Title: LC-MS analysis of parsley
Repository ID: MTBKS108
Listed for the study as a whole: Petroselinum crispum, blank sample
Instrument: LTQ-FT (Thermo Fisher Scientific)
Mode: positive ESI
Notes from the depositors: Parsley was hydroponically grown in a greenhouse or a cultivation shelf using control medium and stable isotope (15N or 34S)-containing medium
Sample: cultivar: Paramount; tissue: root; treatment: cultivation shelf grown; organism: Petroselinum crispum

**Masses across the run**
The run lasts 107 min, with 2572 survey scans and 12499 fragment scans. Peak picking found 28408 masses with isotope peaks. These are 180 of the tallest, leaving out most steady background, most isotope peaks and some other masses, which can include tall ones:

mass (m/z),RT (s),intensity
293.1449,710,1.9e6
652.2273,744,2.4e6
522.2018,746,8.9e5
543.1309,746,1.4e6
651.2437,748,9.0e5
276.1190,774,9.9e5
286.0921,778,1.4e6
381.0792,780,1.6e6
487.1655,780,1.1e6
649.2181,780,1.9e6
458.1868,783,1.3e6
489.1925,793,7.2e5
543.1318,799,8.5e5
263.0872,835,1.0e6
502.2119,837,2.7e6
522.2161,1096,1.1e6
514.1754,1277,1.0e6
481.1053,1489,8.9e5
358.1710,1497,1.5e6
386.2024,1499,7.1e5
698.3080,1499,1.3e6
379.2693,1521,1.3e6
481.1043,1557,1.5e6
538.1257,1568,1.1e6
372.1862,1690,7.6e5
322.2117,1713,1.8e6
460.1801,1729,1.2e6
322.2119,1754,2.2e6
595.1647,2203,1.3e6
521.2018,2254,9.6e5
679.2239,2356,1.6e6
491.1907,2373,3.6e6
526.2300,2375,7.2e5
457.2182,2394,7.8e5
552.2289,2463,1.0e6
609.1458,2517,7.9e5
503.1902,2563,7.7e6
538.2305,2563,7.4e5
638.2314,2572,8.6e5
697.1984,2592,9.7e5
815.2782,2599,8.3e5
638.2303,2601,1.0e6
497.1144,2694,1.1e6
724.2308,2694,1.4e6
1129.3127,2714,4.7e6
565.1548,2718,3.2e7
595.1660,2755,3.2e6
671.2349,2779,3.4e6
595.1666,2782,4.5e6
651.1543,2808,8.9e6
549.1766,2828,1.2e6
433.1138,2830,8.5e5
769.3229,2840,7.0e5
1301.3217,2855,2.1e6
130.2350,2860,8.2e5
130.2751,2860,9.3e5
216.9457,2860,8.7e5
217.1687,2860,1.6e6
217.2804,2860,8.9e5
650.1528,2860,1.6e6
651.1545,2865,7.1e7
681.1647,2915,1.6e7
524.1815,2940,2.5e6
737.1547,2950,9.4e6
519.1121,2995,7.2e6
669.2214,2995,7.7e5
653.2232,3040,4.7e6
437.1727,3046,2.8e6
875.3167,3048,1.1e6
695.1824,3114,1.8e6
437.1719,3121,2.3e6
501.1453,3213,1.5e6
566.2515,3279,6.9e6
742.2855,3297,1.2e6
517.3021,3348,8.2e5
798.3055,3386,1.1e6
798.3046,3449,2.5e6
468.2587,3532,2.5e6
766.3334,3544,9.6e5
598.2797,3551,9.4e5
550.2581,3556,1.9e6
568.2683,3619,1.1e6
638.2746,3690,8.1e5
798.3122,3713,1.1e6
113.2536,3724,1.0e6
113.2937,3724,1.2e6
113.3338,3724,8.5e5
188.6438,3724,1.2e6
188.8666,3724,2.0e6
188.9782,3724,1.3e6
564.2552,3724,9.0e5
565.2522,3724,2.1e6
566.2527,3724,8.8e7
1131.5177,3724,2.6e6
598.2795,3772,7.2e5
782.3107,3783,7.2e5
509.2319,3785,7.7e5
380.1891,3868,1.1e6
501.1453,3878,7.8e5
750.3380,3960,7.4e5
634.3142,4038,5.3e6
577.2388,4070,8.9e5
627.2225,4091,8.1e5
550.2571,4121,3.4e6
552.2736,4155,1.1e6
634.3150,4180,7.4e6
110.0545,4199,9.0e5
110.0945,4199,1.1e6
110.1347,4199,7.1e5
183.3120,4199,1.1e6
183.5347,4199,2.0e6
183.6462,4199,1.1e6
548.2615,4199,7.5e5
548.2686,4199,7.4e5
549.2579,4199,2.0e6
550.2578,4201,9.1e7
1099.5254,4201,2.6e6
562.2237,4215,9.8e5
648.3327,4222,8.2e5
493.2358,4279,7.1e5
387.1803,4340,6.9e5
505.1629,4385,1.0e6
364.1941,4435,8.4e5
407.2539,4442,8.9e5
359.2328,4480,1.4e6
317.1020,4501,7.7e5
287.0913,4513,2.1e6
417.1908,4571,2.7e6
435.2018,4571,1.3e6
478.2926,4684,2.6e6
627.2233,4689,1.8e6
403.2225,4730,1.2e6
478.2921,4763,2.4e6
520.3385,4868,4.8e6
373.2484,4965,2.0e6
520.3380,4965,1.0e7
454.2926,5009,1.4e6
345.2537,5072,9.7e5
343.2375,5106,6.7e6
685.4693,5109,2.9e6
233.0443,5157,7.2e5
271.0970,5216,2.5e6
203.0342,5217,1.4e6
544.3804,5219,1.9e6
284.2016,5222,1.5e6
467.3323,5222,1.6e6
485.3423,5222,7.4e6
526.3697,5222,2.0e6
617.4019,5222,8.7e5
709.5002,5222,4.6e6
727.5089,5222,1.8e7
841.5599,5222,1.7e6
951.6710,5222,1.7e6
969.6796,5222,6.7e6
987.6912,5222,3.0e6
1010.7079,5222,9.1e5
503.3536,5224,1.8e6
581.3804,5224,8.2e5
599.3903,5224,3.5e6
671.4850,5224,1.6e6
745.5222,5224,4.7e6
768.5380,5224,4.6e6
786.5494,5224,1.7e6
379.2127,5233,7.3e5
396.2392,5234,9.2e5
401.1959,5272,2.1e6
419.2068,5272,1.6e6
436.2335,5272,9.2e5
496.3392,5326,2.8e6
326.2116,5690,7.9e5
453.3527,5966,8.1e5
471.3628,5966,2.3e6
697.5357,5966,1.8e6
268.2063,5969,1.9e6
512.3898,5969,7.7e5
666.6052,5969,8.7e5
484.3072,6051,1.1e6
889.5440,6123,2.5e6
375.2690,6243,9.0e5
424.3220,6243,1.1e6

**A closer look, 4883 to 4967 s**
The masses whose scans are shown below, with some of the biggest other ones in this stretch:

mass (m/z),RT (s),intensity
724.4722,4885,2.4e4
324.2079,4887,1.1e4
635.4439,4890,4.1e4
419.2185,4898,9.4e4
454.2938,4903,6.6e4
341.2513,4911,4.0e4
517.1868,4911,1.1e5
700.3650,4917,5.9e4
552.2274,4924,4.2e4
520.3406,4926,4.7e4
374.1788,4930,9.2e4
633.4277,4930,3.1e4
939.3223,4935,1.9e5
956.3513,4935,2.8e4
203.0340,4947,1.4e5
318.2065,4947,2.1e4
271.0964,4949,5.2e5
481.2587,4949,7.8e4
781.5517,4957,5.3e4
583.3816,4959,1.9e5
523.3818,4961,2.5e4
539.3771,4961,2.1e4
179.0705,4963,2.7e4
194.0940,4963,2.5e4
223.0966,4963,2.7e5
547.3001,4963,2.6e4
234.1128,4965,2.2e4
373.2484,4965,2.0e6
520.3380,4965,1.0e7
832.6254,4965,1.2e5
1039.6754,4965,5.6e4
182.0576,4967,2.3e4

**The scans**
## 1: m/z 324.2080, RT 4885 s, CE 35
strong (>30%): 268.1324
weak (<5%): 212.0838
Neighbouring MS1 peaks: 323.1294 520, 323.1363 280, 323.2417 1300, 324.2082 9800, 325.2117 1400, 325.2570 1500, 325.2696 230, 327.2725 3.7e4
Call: Best ion formula, uncertain: C20H26N3O+. A better scan would help confirm this. Some main peaks are unassigned, so the spectrum may be mixed.

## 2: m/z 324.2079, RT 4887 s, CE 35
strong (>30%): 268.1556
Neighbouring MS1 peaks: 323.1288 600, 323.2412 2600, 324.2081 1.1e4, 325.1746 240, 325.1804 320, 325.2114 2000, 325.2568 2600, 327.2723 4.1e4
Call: Best ion formula, uncertain: C20H26N3O+. A better scan would help confirm this.

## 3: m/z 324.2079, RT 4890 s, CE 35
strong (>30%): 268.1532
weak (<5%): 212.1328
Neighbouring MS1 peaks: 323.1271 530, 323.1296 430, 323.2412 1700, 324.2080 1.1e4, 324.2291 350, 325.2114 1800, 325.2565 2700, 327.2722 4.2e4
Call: Best ion formula, uncertain: C20H26N3O+. A better scan would help confirm this. Some main peaks are unassigned, so the spectrum may be mixed.

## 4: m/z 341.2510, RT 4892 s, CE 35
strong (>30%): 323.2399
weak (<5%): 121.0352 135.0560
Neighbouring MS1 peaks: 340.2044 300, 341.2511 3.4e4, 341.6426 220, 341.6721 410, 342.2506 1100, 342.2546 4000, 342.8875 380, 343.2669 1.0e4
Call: Neutral losses: H2O to 323.2399. Ranked ion formulas (unconfirmed): C20H37O2S+ 0.13. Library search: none.

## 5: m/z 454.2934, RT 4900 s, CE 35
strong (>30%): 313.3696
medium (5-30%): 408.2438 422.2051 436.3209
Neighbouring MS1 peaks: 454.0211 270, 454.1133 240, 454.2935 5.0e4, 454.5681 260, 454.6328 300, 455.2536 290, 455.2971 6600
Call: Best ion formula, uncertain: C21H45NO7P+. A better scan would help confirm this. Some main peaks are unassigned, so the spectrum may be mixed.

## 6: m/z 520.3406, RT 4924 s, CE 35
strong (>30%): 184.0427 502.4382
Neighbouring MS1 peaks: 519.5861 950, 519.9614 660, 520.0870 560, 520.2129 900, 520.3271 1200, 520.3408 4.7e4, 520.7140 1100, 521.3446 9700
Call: Best ion formula, uncertain: C26H51NO7P+. A better scan would help confirm this. Estimated probability 0.76.

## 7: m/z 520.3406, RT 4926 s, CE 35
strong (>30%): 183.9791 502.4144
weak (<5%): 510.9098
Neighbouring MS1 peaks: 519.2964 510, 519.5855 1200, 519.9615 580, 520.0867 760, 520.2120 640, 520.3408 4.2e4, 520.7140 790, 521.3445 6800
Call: Best ion formula, uncertain: C26H51NO7P+. A better scan would help confirm this. Estimated probability 0.76.

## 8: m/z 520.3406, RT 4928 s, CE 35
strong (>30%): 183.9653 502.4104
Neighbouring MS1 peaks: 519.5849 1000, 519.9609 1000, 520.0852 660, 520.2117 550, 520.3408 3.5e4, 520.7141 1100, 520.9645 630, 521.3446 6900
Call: Best ion formula, uncertain: C26H51NO7P+. A better scan would help confirm this.

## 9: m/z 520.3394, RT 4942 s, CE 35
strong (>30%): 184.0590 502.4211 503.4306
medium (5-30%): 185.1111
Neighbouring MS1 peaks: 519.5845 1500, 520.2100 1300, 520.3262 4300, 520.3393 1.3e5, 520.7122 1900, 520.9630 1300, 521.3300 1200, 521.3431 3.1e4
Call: Best ion formula, uncertain: C26H51NO7P+. A better scan would help confirm this. Some main peaks are unassigned, so the spectrum may be mixed.

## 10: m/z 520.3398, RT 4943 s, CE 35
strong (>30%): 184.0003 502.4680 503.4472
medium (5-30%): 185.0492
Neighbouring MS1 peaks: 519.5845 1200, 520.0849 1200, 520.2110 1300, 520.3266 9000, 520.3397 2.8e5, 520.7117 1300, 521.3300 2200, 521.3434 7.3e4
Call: Best ion formula, uncertain: C26H51NO7P+. A better scan would help confirm this. Some main peaks are unassigned, so the spectrum may be mixed.

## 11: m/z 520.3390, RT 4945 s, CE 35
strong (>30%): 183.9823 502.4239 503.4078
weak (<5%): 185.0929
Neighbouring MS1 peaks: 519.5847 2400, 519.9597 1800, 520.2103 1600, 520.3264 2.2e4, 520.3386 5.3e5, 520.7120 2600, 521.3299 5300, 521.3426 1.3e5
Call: Best ion formula, uncertain: C26H51NO7P+. A better scan would help confirm this. Some main peaks are unassigned, so the spectrum may be mixed.

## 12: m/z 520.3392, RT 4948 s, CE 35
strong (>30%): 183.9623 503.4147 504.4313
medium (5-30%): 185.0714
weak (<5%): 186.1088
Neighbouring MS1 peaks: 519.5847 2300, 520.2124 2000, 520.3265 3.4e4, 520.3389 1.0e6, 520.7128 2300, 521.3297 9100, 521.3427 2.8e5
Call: Best ion formula, uncertain: C26H51NO7P+. A better scan would help confirm this. Some main peaks are unassigned, so the spectrum may be mixed.

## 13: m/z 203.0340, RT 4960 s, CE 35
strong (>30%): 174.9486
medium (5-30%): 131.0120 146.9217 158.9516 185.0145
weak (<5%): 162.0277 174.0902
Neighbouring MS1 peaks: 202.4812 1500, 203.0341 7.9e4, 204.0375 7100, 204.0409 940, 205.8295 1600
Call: The ion is C11H7O4+. A better scan would help confirm this. Some main peaks are unassigned, so the spectrum may be mixed.

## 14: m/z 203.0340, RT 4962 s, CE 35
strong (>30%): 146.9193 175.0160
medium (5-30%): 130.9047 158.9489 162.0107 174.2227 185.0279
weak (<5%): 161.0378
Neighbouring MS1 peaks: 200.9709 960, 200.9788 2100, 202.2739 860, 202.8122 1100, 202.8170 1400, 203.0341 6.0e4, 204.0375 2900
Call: The ion is C11H7O4+. A better scan would help confirm this. Some main peaks are unassigned, so the spectrum may be mixed.

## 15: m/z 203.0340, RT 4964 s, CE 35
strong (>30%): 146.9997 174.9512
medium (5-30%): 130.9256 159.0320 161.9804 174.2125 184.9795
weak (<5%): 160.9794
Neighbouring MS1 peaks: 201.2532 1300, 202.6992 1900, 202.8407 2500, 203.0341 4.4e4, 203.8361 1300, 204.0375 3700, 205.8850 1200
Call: The ion is C11H7O4+. A better scan would help confirm this. Some main peaks are unassigned, so the spectrum may be mixed.

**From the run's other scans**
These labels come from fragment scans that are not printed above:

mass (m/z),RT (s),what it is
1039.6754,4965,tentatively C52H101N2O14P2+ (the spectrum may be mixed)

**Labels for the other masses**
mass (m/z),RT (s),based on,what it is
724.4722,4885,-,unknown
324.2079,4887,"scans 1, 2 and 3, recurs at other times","tentatively C20H26N3O+ (the spectrum may be mixed) (perhaps background, or a peak's tail)"
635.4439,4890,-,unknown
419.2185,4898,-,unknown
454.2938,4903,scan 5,tentatively C21H45NO7P+ (the spectrum may be mixed)
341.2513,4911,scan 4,unknown
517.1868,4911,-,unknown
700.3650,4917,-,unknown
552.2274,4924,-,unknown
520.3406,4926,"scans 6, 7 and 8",tentatively C26H51NO7P+
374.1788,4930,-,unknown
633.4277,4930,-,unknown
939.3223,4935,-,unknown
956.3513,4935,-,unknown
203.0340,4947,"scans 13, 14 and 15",probably C11H7O4+ (the spectrum may be mixed)
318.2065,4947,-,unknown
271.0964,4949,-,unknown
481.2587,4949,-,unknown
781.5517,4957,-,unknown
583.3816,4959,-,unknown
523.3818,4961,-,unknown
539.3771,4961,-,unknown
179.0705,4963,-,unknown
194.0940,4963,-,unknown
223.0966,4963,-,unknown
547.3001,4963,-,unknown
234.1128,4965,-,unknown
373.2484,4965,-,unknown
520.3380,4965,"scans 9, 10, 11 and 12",tentatively C26H51NO7P+ (the spectrum may be mixed)
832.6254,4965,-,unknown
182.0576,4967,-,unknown